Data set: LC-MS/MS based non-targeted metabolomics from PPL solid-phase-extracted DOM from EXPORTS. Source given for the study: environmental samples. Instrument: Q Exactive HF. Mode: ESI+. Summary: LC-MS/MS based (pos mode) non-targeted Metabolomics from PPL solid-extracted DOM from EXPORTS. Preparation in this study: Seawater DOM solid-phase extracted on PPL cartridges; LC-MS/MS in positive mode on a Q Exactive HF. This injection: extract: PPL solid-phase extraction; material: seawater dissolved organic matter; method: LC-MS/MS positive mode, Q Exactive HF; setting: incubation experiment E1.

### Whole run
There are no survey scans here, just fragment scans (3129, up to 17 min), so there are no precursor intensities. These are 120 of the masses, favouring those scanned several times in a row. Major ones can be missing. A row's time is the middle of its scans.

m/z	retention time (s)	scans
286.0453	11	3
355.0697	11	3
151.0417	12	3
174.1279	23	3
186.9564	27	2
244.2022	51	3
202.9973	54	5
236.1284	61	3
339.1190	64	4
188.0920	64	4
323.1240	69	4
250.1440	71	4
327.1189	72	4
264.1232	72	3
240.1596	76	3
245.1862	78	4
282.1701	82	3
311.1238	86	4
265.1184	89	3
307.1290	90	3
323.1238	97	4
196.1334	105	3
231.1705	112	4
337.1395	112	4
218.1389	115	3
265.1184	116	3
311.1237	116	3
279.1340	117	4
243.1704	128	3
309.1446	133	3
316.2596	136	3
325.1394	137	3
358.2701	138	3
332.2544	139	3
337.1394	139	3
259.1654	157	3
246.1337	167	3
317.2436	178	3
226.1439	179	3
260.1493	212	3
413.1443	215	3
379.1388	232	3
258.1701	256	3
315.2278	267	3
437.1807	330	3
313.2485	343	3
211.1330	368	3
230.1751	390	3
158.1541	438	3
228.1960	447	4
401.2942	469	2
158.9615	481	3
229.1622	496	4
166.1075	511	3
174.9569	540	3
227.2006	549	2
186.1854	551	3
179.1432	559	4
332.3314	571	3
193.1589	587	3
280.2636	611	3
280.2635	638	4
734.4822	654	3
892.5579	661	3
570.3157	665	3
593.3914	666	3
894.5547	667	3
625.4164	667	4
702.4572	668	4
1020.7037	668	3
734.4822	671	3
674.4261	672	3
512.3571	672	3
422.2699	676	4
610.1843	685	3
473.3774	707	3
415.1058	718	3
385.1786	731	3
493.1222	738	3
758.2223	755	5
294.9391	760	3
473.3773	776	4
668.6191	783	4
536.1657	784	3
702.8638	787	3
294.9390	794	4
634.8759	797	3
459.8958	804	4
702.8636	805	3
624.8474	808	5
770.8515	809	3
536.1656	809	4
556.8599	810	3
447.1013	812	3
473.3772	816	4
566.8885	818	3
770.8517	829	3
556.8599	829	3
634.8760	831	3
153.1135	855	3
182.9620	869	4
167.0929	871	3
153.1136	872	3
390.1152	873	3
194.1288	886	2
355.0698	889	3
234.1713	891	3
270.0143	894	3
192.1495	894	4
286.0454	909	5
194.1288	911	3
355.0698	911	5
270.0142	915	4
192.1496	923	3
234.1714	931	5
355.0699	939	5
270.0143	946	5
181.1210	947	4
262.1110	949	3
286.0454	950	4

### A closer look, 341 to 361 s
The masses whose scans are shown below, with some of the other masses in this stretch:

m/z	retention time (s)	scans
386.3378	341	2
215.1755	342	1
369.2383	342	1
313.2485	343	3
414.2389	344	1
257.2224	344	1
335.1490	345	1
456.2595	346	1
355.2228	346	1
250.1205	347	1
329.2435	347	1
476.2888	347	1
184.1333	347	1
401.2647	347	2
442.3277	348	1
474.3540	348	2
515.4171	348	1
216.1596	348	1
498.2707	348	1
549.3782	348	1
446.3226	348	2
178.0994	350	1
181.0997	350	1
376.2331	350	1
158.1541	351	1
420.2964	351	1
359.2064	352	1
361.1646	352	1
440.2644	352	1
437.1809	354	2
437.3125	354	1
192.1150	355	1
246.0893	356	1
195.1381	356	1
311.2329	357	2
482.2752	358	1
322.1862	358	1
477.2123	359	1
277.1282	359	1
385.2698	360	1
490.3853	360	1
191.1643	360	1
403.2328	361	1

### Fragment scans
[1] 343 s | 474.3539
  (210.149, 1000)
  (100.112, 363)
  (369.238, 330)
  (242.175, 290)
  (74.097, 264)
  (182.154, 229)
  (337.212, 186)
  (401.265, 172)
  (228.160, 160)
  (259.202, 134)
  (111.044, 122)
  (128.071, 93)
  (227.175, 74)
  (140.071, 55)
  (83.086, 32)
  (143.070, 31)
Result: Tentative composition C24H48N3O6+. This scan alone may not settle the call. Confidence 0.69.
Annotated peaks: 259.202 C13H27N2O3+; 242.175 C13H24NO3+; 228.160 C12H22NO3+; 227.175 C12H23N2O2+; 210.149 C12H20NO2+; 182.154 C11H20NO+; 140.071 C7H10NO2+; 128.071 C6H10NO2+; 111.044 C6H7O2+; 100.112 C6H14N+; 74.097 C4H12N+

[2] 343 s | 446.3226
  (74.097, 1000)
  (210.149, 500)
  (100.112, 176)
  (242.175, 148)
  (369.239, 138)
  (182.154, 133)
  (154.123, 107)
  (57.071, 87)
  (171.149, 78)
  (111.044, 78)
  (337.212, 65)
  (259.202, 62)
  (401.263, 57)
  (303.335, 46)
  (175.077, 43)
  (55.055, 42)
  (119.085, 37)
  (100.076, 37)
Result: Likely formula C22H40N2O6 ([M+NH4]+, ion C22H44N3O6+). Confidence 0.72. Class: Fatty Acyls. This scan alone may not settle the call.
Annotated peaks: 369.239 C19H33N2O5+; 259.202 C13H27N2O3+; 242.175 C13H24NO3+; 210.149 C12H20NO2+; 182.154 C11H20NO+; 171.149 C9H19N2O+; 154.123 C9H16NO+; 111.044 C6H7O2+; 100.112 C6H14N+; 74.097 C4H12N+; 57.071 C4H9+; 55.055 C4H7+

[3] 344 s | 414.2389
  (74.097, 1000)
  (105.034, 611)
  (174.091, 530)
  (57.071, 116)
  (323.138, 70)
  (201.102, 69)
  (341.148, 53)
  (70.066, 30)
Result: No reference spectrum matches. Tentative formulas, best first: C23H32N3O4+, score 0.75. The first would be C23H31N3O4 as [M+H]+. If C23H32N3O4+: fragment formulas: 174.091 C11H12NO+, 105.034 C7H5O+, 74.097 C4H12N+, 57.071 C4H9+.

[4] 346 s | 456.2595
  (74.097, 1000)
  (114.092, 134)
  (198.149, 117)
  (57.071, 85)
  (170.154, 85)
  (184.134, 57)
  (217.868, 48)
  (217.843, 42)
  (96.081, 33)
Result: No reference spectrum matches. Tentative formulas, best first: C23H38NO8+, score 0.75. If C23H38NO8+: peaks explained: 198.149 C11H20NO2+, 184.134 C10H18NO2+, 170.154 C10H20NO+, 57.071 C4H9+.

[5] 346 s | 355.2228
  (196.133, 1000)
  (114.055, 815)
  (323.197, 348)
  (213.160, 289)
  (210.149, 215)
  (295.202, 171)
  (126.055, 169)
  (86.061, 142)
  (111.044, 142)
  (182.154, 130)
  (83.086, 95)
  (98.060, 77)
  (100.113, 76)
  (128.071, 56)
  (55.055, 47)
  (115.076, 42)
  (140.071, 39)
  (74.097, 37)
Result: Likely formula C18H30N2O5 ([M+H]+, ion C18H31N2O5+). Confidence 0.77.
Annotated peaks: 213.160 C11H21N2O2+; 210.149 C12H20NO2+; 196.133 C11H18NO2+; 182.154 C11H20NO+; 128.071 C6H10NO2+; 126.055 C6H8NO2+; 115.076 C6H11O2+; 114.055 C5H8NO2+; 111.044 C6H7O2+; 100.113 C6H14N+; 98.060 C5H8NO+; 86.061 C4H8NO+; 83.086 C6H11+; 55.055 C4H7+

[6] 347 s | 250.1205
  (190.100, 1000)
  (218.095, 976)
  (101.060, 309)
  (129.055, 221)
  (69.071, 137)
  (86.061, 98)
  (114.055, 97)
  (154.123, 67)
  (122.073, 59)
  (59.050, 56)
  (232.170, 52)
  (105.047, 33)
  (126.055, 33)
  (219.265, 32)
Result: Likely formula C11H20ClNO3 ([M+H]+, ion C11H21ClNO3+). Confidence 0.96.
Annotated peaks: 218.095 C10H17ClNO2+ (loss of CH4O); 190.100 C9H17ClNO+ (loss of C2H4O2); 154.123 C9H16NO+ (loss of C2H5ClO2); 129.055 C6H9O3+; 122.073 C5H13ClN+; 114.055 C5H8NO2+; 101.060 C5H9O2+; 86.061 C4H8NO+; 69.071 C5H9+; 59.050 C3H7O+

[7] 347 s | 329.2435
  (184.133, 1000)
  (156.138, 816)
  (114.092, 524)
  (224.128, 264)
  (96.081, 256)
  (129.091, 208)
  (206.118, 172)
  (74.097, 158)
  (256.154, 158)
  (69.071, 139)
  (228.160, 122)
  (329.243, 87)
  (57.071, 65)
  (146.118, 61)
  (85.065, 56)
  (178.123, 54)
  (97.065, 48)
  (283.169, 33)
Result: Likely formula C17H32N2O4 ([M+H]+, ion C17H33N2O4+). Confidence 0.97.
Annotated peaks: 329.243 precursor; 256.154 C13H22NO4+ (loss of C4H11N); 228.160 C12H22NO3+; 184.133 C10H18NO2+; 178.123 C11H16NO+; 156.138 C9H18NO+; 146.118 C7H16NO2+; 129.091 C7H13O2+; 114.092 C6H12NO+; 97.065 C6H9O+; 96.081 C6H10N+; 85.065 C5H9O+; 74.097 C4H12N+; 69.071 C5H9+; 57.071 C4H9+
Candidates for C17H32N2O4 [M+H]+, with the chance of each: CCCCNC(=O)CCCCC(=O)NCCCCCC(=O)OC (in silico): 0.13; not listed: 0.87

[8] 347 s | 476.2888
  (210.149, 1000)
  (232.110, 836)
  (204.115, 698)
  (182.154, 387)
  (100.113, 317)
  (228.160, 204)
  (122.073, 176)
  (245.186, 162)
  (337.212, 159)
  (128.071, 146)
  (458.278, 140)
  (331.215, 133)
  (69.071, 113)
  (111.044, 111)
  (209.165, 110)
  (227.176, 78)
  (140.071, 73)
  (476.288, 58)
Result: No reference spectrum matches. No confident formula. Low-mass fragments fit 140.071 C7H10NO2+, 128.071 C6H10NO2+, 111.044 C6H7O2+, 100.113 C6H14N+, 69.071 C5H9+.

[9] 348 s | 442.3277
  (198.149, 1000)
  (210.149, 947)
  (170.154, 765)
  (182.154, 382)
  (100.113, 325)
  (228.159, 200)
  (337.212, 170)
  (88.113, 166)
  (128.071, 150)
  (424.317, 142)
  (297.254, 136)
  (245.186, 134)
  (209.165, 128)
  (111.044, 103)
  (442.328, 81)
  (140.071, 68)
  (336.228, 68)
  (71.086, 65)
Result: Likely formula C23H43N3O5 ([M+H]+, ion C23H44N3O5+). Confidence 0.98.
Annotated peaks: 442.328 precursor; 297.254 C17H33N2O2+; 245.186 C12H25N2O3+; 228.159 C12H22NO3+; 210.149 C12H20NO2+; 209.165 C12H21N2O+; 198.149 C11H20NO2+; 182.154 C11H20NO+; 170.154 C10H20NO+; 140.071 C7H10NO2+; 128.071 C6H10NO2+; 111.044 C6H7O2+; 100.113 C6H14N+; 88.113 C5H14N+; 71.086 C5H11+

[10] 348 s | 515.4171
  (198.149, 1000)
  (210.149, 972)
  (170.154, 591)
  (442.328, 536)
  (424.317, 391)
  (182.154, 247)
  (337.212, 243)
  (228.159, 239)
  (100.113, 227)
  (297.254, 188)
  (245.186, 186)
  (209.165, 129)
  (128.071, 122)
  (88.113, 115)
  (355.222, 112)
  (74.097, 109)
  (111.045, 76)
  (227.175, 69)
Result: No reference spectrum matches. Tentative formulas, best first: C27H55N4O5+, score 0.28. Low-mass fragments fit 170.154 C10H20NO+, 128.071 C6H10NO2+, 111.045 C6H7O2+, 100.113 C6H14N+, 88.113 C5H14N+, 74.097 C4H12N+.

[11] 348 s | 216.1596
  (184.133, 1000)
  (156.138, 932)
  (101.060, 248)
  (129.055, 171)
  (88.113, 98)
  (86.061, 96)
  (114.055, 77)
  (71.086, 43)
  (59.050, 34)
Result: Likely formula C11H21NO3 ([M+H]+, ion C11H22NO3+). Confidence 1.00. Class: Fatty Acyls.
Annotated peaks: 184.133 C10H18NO2+ (loss of CH4O); 156.138 C9H18NO+ (loss of C2H4O2); 129.055 C6H9O3+ (loss of C5H13N); 114.055 C5H8NO2+; 101.060 C5H9O2+; 88.113 C5H14N+; 86.061 C4H8NO+; 71.086 C5H11+

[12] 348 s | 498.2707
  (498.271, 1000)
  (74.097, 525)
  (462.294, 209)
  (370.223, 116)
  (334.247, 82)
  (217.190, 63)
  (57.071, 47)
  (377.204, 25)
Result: Tentative composition C25H40NO9+. This ion alone may not settle the call. Confidence 0.56.
Annotated peaks: 498.271 precursor; 370.223 C19H32NO6+; 74.097 C4H12N+; 57.071 C4H9+

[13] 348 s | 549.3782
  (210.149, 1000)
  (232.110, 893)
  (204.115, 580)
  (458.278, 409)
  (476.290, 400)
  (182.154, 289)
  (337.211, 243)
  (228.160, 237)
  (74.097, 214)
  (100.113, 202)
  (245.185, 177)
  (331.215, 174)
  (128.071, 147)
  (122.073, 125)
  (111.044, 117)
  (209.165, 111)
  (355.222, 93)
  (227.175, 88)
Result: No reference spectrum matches. No confident formula. Low-mass fragments fit 128.071 C6H10NO2+, 111.044 C6H7O2+, 100.113 C6H14N+, 74.097 C4H12N+.

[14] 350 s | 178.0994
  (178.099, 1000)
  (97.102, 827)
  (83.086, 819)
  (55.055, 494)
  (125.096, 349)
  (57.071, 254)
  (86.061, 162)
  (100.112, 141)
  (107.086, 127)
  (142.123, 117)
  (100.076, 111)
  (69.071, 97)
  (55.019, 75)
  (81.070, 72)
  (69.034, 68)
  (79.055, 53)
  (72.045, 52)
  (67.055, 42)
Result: Likely formula C8H16ClNO ([M+H]+, ion C8H17ClNO+). Confidence 0.89.
Annotated peaks: 178.099 precursor; 142.123 C8H16NO+ (loss of HCl); 100.112 C6H14N+ (loss of C2H3ClO); 100.076 C5H10NO+ (loss of C3H7Cl); 97.102 C7H13+ (loss of CH4ClNO); 86.061 C4H8NO+ (loss of C4H9Cl); 83.086 C6H11+ (loss of C2H6ClNO); 81.070 C6H9+; 79.055 C6H7+; 72.045 C3H6NO+; 69.071 C5H9+; 69.034 C4H5O+; 67.055 C5H7+; 57.071 C4H9+; 55.055 C4H7+; 55.019 C3H3O+
Candidates for C8H16ClNO [M+H]+, with the chance of each: 8-chlorooctanamide, NC(=O)CCCCCCCCl: 0.34; 3-chlorooctanamide, CCCCCC(Cl)CC(N)=O: 0.06; not listed: 0.60

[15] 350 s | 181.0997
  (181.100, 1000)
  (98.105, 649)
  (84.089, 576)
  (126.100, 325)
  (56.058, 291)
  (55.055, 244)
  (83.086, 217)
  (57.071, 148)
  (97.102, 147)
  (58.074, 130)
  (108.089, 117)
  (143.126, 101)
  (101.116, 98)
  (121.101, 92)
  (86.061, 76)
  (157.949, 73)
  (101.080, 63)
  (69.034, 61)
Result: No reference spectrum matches. No confident formula.

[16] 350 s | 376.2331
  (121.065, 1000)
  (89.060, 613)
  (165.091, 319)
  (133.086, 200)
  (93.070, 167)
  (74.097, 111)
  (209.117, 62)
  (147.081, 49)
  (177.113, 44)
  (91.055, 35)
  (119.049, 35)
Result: The ion is C18H34NO7+. Confidence 1.00. Class: Phenol ethers.
Annotated peaks: 177.113 C8H17O4+; 165.091 C10H13O2+; 147.081 C10H11O+; 133.086 C6H13O3+; 121.065 C8H9O+; 93.070 C7H9+; 89.060 C4H9O2+

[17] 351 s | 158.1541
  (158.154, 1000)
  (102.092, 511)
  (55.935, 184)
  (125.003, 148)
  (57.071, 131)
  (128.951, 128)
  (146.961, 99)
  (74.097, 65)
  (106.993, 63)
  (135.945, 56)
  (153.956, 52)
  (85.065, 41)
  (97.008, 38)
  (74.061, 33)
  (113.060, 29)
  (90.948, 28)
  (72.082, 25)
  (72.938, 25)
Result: Likely formula C9H19NO ([M+H]+, ion C9H20NO+).

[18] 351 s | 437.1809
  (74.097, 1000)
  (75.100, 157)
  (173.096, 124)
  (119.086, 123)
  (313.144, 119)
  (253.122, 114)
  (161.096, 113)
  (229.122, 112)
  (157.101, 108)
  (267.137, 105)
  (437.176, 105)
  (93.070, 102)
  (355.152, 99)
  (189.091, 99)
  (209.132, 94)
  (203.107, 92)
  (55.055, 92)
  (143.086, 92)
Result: Tentative composition C22H29O9+.

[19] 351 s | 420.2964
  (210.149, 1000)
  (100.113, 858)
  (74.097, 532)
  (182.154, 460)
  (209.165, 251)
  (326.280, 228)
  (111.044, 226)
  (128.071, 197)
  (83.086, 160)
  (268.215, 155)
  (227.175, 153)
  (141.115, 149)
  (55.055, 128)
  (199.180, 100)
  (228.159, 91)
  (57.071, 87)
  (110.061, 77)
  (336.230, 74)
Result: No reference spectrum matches. No confident formula. Low-mass fragments fit 128.071 C6H10NO2+, 111.044 C6H7O2+, 110.061 C6H8NO+, 100.113 C6H14N+, 83.086 C6H11+, 74.097 C4H12N+, 57.071 C4H9+.

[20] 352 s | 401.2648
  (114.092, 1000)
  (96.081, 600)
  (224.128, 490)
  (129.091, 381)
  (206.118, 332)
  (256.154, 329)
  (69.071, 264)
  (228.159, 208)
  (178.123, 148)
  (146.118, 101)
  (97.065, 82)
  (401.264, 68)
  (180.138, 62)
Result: Tentatively COC(=O)CCCCCNC(=O)CCCCC(=O)NCCCCCC(=O)OC (C20H36N2O6, [M+H]+). Confidence 0.63. Class: Fatty Acyls.
Annotated peaks: 401.264 precursor; 256.154 C13H22NO4+; 228.159 C12H22NO3+; 224.128 C12H18NO3+; 206.118 C12H16NO2+; 180.138 C11H18NO+; 178.123 C11H16NO+; 146.118 C7H16NO2+; 129.091 C7H13O2+; 114.092 C6H12NO+; 97.065 C6H9O+; 96.081 C6H10N+; 69.071 C5H9+
Candidates for C20H36N2O6 [M+H]+, with the chance of each: COC(=O)CCCCCNC(=O)CCCCC(=O)NCCCCCC(=O)OC: 0.63; not listed: 0.37

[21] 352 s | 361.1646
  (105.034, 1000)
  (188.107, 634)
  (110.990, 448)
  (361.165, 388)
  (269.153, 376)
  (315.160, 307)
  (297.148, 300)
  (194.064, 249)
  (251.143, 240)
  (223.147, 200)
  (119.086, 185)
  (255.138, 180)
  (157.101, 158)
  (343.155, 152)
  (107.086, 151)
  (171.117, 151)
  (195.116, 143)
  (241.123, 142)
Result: Likely formula C20H24O6 ([M+H]+, ion C20H25O6+). Confidence 0.88.
Annotated peaks: 361.165 precursor; 343.155 C20H23O5+ (loss of H2O); 315.160 C19H23O4+ (loss of CH2O2); 241.123 C16H17O2+; 171.117 C13H15+; 157.101 C12H13+; 119.086 C9H11+; 107.086 C8H11+; 105.034 C7H5O+

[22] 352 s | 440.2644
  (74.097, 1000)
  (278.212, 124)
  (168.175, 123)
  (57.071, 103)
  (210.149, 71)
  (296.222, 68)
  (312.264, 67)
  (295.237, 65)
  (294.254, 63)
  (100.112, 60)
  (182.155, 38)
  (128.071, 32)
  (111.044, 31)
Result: Tentative composition C23H38NO7+. Confidence 0.81.
Annotated peaks: 296.222 C17H30NO3+; 278.212 C17H28NO2+; 210.149 C12H20NO2+; 168.175 C11H22N+; 100.112 C6H14N+; 74.097 C4H12N+; 57.071 C4H9+
Candidates for C23H37NO7 [M+H]+, with the chance of each: CC(C)CNC(=O)CCC(=O)OC1OC2OC3(C)CCC4C(C)CCC(C1C)C24OO3: 0.19; not listed: 0.81

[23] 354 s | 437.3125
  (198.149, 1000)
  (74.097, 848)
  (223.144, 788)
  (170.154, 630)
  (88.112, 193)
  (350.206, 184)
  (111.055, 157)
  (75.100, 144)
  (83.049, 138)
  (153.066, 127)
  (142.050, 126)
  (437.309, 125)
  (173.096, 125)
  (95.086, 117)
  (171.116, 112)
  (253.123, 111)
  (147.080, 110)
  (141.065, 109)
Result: Tentative composition C23H41N4O4+. This spectrum alone may not be enough to confirm it. Confidence 0.68.
Annotated peaks: 437.309 precursor; 223.144 C12H19N2O2+; 198.149 C11H20NO2+; 173.096 C12H13O+; 170.154 C10H20NO+; 153.066 C7H9N2O2+; 147.080 C10H11O+; 142.050 C6H8NO3+; 141.065 C6H9N2O2+; 111.055 C5H7N2O+; 95.086 C7H11+; 88.112 C5H14N+; 83.049 C5H7O+; 74.097 C4H12N+

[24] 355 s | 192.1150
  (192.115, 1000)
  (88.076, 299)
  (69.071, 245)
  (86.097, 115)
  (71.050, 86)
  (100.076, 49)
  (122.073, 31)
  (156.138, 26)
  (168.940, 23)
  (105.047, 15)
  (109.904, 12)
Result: Likely formula C9H18ClNO ([M+H]+, ion C9H19ClNO+). Confidence 0.88.
Annotated peaks: 192.115 precursor; 156.138 C9H18NO+ (loss of HCl); 122.073 C5H13ClN+ (loss of C4H6O); 105.047 C5H10Cl+ (loss of C4H9NO); 100.076 C5H10NO+ (loss of C4H9Cl); 88.076 C4H10NO+; 86.097 C5H12N+; 71.050 C4H7O+; 69.071 C5H9+
Candidates for C9H18ClNO [M+H]+, with the chance of each: N-(5-chloropentyl)butanamide, CCCC(=O)NCCCCCCl (in silico): 0.12; not listed: 0.88

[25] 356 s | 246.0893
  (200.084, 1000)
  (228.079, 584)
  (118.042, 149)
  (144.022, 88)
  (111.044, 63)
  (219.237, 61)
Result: Tentative composition C11H17ClNO3+. This ion alone may not settle the call. Confidence 0.84.
Annotated peaks: 228.079 C11H15ClNO2+ (loss of H2O); 200.084 C10H15ClNO+ (loss of CH2O2); 144.022 C6H7ClNO+; 118.042 C5H9ClN+; 111.044 C6H7O2+

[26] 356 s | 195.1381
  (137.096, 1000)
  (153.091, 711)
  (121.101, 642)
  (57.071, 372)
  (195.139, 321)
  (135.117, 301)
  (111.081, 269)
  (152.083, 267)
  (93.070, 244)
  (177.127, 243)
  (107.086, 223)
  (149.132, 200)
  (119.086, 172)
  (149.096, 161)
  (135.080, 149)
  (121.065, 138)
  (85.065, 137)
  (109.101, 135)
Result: The ion is C12H19O2+. Confidence 1.00.
Annotated peaks: 195.139 precursor; 177.127 C12H17O+ (loss of H2O); 153.091 C9H13O2+ (loss of C3H6); 152.083 C9H12O2+•; 149.132 C11H17+ (loss of CH2O2); 149.096 C10H13O+ (loss of C2H6O); 137.096 C9H13O+ (loss of C3H6O); 135.117 C10H15+ (loss of C2H4O2); 135.080 C9H11O+ (loss of C3H8O); 121.101 C9H13+ (loss of C3H6O2); 121.065 C8H9O+ (loss of C4H10O); 119.086 C9H11+ (loss of C3H8O2); 111.081 C7H11O+ (loss of C5H8O); 109.101 C8H13+ (loss of C4H6O2); 107.086 C8H11+ (loss of C4H8O2); 93.070 C7H9+; 85.065 C5H9O+; 57.071 C4H9+

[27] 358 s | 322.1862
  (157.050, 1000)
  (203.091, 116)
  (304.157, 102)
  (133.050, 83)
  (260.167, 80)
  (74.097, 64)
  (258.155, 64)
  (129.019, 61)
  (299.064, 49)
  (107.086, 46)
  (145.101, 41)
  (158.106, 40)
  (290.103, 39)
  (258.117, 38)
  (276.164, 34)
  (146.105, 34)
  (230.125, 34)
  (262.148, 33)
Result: Likely formula C14H24O7 ([M+NH4]+, ion C14H28NO7+). Confidence 0.75.
Annotated peaks: 203.091 C9H15O5+; 157.050 C7H9O4+; 145.101 C11H13+; 133.050 C5H9O4+; 129.019 C5H5O4+; 107.086 C8H11+
Candidates for C14H24O7 [M+NH4]+, with the chance of each: CCCCOC(=O)CC(O)(CC(=O)OCC)C(=O)OCC: 0.08; CCOC(=O)CC(O)(CC(=O)OC(C)(C)C)C(=O)OCC (in silico): 0.08; triethyl 2-ethoxypropane-1,2,3-tricarboxylate, CCOC(=O)CC(CC(=O)OCC)(OCC)C(=O)OCC: 0.03; not listed: 0.81

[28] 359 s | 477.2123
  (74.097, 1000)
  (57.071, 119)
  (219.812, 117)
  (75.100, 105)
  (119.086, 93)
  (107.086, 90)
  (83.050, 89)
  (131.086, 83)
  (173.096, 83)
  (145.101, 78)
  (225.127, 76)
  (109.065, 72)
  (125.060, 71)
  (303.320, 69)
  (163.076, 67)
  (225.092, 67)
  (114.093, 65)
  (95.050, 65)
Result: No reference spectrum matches. No confident formula. Low-mass fragments fit 173.096 C12H13O+, 131.086 C10H11+, 119.086 C9H11+, 107.086 C8H11+, 95.050 C6H7O+, 83.050 C5H7O+, 74.097 C4H12N+.

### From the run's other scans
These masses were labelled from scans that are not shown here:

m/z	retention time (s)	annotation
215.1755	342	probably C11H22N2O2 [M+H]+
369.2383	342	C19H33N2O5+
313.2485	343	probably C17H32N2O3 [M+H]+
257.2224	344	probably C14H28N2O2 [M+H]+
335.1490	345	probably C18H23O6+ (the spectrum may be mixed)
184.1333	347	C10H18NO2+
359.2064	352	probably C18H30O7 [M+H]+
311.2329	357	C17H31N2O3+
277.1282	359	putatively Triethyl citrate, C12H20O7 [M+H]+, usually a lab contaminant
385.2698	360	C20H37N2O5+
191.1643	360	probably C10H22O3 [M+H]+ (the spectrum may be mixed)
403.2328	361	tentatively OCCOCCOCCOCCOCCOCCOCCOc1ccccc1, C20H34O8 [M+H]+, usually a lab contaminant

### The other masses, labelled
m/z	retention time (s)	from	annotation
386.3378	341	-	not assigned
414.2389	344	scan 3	not assigned
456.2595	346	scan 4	not assigned
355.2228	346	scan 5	probably C18H30N2O5 [M+H]+
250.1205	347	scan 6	probably C11H20ClNO3 [M+H]+
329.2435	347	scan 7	probably C17H32N2O4 [M+H]+
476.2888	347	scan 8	not assigned
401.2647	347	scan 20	tentatively COC(=O)CCCCCNC(=O)CCCCC(=O)NCCCCCC(=O)OC, C20H36N2O6 [M+H]+, usually a lab contaminant
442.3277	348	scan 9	probably C23H43N3O5 [M+H]+
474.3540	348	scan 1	tentatively C24H48N3O6+
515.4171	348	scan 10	not assigned
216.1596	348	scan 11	probably C11H21NO3 [M+H]+
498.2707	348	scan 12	tentatively C25H40NO9+
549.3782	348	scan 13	not assigned
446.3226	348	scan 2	probably C22H40N2O6 [M+NH4]+
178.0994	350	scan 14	probably C8H16ClNO [M+H]+
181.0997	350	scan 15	not assigned
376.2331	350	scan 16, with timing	probably [M+NH4]+ of the molecule that gives 359.2064 (C18H30O7)
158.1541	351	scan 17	probably C9H19NO [M+H]+
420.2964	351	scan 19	not assigned
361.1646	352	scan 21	probably C20H24O6 [M+H]+
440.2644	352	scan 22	tentatively C23H38NO7+
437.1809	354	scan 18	tentatively C22H29O9+
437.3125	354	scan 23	tentatively C23H41N4O4+
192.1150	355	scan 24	probably C9H18ClNO [M+H]+
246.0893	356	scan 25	tentatively C11H17ClNO3+
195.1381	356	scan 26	C12H19O2+
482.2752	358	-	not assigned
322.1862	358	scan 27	probably C14H24O7 [M+NH4]+
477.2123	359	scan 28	not assigned
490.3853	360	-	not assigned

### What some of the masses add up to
- At 352 s, 2 masses probably come from one molecule, C18H30O7: 359.2064 [M+H]+ and 376.2331 [M+NH4]+.